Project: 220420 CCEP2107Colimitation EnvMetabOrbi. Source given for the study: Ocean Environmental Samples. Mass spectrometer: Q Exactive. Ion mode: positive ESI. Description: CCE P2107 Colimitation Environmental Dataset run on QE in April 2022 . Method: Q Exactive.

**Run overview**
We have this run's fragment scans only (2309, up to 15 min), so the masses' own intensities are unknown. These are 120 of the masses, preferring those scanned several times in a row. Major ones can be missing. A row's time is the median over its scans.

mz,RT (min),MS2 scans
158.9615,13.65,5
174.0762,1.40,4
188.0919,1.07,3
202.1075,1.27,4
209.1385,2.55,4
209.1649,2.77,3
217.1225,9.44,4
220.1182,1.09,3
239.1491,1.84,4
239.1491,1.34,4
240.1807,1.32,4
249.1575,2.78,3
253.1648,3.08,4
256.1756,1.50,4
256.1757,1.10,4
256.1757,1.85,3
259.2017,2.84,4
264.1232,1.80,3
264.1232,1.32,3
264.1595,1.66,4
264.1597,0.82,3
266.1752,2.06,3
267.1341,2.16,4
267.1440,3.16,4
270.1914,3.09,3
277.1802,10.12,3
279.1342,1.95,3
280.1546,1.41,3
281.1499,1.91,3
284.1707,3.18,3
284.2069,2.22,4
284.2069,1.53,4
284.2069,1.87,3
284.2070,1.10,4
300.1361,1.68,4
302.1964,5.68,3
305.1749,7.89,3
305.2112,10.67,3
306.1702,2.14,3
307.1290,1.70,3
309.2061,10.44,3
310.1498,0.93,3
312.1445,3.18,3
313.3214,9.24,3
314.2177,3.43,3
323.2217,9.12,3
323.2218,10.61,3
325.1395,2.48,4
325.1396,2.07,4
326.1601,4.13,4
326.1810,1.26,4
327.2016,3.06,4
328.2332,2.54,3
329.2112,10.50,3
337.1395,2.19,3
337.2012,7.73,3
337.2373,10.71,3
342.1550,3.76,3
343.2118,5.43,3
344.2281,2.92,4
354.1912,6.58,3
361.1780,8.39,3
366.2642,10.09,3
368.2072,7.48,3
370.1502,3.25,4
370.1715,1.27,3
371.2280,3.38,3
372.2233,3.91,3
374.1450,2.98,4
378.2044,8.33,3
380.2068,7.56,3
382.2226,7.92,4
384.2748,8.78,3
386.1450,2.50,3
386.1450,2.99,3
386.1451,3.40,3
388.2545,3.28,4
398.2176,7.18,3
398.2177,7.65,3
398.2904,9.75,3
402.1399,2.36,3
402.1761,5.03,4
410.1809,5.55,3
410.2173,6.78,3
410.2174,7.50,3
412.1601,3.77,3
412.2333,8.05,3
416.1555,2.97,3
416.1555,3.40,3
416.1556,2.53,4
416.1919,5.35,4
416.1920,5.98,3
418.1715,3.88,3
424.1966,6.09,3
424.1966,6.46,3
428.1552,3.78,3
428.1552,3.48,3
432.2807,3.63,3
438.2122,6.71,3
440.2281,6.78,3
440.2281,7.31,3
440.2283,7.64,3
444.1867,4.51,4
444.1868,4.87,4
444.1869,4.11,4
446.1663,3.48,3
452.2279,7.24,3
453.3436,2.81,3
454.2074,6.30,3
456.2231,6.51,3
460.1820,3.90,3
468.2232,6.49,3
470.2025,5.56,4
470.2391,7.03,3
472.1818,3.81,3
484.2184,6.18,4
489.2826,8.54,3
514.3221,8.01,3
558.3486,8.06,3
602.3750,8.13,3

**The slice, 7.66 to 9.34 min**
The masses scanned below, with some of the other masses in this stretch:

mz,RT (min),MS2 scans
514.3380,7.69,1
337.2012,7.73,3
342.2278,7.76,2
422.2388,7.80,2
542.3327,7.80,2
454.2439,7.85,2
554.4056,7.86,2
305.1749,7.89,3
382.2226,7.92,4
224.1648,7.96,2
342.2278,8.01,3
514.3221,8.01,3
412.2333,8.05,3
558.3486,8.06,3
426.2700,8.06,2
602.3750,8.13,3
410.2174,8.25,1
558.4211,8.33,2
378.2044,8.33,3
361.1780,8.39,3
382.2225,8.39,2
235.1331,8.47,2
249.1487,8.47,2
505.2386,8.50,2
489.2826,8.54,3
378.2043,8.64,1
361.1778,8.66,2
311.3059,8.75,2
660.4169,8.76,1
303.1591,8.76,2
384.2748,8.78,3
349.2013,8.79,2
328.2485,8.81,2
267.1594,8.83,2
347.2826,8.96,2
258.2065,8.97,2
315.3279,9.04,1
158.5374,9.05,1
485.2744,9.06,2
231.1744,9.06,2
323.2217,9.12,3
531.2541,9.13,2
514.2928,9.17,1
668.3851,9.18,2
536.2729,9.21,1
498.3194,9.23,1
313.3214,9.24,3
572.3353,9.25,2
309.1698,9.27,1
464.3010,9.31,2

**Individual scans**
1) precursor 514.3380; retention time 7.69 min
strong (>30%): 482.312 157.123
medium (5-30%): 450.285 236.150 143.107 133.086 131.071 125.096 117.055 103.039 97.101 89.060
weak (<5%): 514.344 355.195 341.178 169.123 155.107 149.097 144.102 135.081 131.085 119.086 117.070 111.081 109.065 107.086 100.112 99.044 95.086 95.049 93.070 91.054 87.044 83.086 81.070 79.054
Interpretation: Precursor loses CH4O to 482.312. Assigned ions: 482.312 C26H44NO7+, 157.123 C9H17O2+. Ion C27H48NO8+, likely [M+H]+ of C27H47NO8; structure open.

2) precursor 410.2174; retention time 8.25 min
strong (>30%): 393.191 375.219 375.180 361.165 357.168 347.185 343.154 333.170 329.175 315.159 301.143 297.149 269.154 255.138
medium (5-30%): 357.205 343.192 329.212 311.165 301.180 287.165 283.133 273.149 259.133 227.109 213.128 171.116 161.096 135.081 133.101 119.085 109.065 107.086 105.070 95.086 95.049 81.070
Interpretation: Precursor loses NH3 to 393.191, H2O + NH3 to 375.180. Ion C21H32NO7+, likely [M+NH4]+ of C21H28O7; structure open. This scan alone may not settle the call.

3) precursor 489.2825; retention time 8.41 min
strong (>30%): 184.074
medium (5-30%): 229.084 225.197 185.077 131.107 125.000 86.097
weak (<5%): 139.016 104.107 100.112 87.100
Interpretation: Tentative composition C24H43NO7P+. The selected precursor is its M+1 isotope peak.

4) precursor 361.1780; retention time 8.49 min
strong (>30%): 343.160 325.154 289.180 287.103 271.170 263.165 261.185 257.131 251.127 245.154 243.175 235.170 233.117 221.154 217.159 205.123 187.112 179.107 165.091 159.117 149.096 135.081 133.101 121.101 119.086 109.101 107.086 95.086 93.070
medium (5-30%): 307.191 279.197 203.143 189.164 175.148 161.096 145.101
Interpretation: Tentative composition C18H30ClO5+. This ion alone may not settle the call.

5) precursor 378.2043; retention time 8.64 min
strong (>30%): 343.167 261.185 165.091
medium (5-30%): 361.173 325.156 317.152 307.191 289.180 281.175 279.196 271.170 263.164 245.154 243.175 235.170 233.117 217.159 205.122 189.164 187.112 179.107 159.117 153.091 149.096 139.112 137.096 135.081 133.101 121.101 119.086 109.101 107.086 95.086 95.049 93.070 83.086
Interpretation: Precursor loses H2O + NH3 to 343.167. Peaks explained: 343.167 C18H28ClO4+, 165.091 C10H13O2+. Tentative composition C18H33ClNO5+.

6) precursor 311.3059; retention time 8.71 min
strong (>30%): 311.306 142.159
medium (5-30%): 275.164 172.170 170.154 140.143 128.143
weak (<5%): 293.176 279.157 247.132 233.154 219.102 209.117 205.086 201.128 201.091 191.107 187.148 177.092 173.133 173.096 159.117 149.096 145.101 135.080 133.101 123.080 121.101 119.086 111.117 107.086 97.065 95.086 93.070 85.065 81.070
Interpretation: Ion C19H39N2O+, likely [M+H]+ of C19H38N2O; structure open. This scan alone may not settle the call.

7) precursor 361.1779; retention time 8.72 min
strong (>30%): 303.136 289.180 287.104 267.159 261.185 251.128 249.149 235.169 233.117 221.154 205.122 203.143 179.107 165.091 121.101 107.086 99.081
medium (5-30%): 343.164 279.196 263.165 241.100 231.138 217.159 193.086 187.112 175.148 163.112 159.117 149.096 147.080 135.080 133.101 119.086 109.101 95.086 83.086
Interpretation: Ranked ion formulas (unconfirmed): C17H30O6P+ 0.82. The first would be C17H29O6P as [M+H]+. Assuming C17H30O6P+: peaks explained: 249.149 C15H21O3+, 233.117 C14H17O3+, 205.122 C13H17O2+, 203.143 C14H19O+.

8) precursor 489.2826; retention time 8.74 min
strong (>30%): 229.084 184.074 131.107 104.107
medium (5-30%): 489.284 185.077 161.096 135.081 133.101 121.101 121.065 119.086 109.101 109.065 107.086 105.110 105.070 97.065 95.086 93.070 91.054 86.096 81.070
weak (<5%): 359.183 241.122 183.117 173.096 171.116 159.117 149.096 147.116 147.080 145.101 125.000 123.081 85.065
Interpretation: By mass alone: 131.107 C7H15O2+, 107.086 C8H11+, 104.107 C5H14NO+, 93.070 C7H9+, 86.096 C5H12N+.

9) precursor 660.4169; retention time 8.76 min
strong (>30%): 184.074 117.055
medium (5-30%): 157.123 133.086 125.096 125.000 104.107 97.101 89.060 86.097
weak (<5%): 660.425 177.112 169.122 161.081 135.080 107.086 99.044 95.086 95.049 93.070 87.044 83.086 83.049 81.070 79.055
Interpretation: By mass alone: 157.123 C9H17O2+, 125.096 C8H13O+, 117.055 C5H9O3+, 104.107 C5H14NO+, 89.060 C4H9O2+.

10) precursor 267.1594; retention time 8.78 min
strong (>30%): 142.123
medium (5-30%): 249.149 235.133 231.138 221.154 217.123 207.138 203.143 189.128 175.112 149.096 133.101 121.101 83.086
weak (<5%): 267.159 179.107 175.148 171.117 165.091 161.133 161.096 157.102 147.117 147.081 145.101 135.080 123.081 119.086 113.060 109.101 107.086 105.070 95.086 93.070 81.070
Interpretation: Precursor loses CH4O to 235.133, 2 H2O to 231.138, CH2O2 + H2O to 203.143, C6H10O4 to 121.101. Fragment formulas: 235.133 C14H19O3+, 203.143 C14H19O+, 121.101 C9H13+. The ion is C15H23O4+. Some main peaks are unassigned, so the spectrum may be mixed.

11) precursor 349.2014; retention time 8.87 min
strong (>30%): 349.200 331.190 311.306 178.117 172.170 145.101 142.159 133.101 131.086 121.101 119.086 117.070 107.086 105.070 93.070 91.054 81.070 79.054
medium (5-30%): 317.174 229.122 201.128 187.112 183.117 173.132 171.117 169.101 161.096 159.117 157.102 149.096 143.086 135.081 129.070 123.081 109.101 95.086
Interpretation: Precursor loses H2O to 331.190, CH4O to 317.174. Peaks explained: 145.101 C11H13+, 119.086 C9H11+, 107.086 C8H11+, 93.070 C7H9+. Ion C20H29O5+, likely [M+H]+ of C20H28O5; structure open.

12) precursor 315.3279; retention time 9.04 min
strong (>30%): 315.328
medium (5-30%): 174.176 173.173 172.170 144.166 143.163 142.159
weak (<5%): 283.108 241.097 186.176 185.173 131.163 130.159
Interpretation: No confident match or formula.

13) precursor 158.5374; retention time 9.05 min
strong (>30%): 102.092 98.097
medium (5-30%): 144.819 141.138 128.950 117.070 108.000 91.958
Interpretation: No confident match or formula.

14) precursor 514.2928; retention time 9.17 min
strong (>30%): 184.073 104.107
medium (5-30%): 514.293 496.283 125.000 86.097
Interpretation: Fragment formulas: 184.073 C5H15NO4P+, 104.107 C5H14NO+, 86.097 C5H12N+. Level 3: LPC 18:5 | C26H44NO7P | [M+H]+.

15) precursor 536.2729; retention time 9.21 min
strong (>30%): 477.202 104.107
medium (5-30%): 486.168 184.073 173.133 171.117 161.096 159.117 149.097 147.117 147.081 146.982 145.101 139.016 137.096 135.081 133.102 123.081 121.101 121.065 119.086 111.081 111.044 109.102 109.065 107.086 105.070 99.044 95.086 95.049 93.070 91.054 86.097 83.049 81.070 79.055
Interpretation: Appears at about the same time as scan 14, and together they fit one molecule, C26H44NO7P, as [M+H]+ there and [M+Na]+ here. From this scan alone: By mass alone: 109.065 C7H9O+, 107.086 C8H11+, 104.107 C5H14NO+, 95.086 C7H11+, 93.070 C7H9+.

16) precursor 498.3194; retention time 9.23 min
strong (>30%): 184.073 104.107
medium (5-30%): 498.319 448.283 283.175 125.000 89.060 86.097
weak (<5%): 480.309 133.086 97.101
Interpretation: Assigned product ions: 448.283 C22H43NO6P+, 184.073 C5H15NO4P+, 125.000 C2H6O4P+, 104.107 C5H14NO+, 89.060 C4H9O2+, 86.097 C5H12N+. A weak lead: LPC 15:0;O, C23H48NO8P, [M+H]+.

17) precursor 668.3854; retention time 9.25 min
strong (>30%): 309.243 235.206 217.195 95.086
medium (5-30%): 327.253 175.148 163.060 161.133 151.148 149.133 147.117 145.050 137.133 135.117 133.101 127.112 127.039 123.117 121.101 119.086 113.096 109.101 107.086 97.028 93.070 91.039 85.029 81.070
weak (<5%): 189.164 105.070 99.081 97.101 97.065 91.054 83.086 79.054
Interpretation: Peaks explained: 309.243 C19H33O3+, 235.206 C16H27O+, 217.195 C16H25+, 95.086 C7H11+, 85.029 C4H5O2+, 81.070 C6H9+. Tentative composition C31H58NO14+.

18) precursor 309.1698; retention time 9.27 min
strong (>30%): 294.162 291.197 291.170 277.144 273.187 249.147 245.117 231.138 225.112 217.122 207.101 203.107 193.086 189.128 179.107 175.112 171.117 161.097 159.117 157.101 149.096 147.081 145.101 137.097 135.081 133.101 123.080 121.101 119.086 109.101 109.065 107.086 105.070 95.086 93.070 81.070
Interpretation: Precursor loses CH4O to 277.144. Fragments: 231.138 C15H19O2+, 217.122 C14H17O2+, 133.101 C10H13+, 121.101 C9H13+, 119.086 C9H11+, 107.086 C8H11+. The ion is C17H25O5+.

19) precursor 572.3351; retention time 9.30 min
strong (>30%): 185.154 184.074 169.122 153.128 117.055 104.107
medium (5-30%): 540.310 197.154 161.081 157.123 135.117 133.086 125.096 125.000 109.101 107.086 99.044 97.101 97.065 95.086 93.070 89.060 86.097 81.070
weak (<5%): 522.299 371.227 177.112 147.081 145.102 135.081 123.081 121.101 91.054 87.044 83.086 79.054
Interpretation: Precursor loses CH4O to 540.310. Assigned ions: 184.074 C5H15NO4P+, 104.107 C5H14NO+. Tentative composition C29H51NO8P+.

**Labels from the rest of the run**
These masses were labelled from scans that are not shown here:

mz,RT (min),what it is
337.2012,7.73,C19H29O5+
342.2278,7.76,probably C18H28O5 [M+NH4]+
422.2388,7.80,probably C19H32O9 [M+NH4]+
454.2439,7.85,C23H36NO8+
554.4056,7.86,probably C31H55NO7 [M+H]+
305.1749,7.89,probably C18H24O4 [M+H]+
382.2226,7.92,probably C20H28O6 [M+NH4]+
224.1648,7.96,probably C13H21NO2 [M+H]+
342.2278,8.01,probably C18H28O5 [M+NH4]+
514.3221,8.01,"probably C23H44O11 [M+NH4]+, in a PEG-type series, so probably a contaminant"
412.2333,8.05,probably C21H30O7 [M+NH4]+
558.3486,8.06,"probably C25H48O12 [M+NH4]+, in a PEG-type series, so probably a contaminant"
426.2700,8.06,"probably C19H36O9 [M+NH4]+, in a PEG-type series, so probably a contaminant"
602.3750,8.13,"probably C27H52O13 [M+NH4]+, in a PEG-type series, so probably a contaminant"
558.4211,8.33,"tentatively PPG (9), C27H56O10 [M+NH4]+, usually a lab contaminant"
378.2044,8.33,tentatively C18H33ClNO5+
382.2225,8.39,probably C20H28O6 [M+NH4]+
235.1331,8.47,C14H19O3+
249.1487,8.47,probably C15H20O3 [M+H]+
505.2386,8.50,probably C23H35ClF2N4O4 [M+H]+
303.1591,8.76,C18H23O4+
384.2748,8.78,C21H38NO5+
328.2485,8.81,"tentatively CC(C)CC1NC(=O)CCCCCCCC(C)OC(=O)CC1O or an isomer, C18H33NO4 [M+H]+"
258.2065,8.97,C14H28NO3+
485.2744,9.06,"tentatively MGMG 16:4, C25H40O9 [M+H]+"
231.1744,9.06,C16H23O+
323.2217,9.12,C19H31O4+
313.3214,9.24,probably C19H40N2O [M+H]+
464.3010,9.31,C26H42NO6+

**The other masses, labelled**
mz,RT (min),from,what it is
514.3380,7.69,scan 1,probably C27H47NO8 [M+H]+
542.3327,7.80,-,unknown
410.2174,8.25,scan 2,probably C21H28O7 [M+NH4]+
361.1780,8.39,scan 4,tentatively C18H30ClO5+
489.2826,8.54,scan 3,perhaps an isotope peak of C24H43NO7P+
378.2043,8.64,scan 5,tentatively C18H33ClNO5+
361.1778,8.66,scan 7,unknown
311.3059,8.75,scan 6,probably C19H38N2O [M+H]+
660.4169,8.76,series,"probably an ethoxylated polymer, in a series with steps of C2H4O"
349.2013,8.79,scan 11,probably C20H28O5 [M+H]+
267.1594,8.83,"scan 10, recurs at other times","probably C15H23O4+ (the spectrum may be mixed) (perhaps background, or a peak's tail)"
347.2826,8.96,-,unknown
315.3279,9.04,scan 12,unknown
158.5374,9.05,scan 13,unknown
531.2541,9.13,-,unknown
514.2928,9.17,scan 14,"LPC 18:5, C26H44NO7P [M+H]+"
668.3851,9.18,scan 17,tentatively C31H58NO14+
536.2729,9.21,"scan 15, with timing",probably [M+Na]+ of the molecule that gives 514.2928 (LPC 18:5)
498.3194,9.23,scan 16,"tentatively LPC 15:0;O, C23H48NO8P [M+H]+"
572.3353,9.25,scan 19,tentatively C29H51NO8P+
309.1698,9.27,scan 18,C17H25O5+

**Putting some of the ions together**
- At 9.17 min, 2 masses probably come from one molecule, LPC 18:5 (C26H44NO7P): 514.2928 [M+H]+ and 536.2729 [M+Na]+.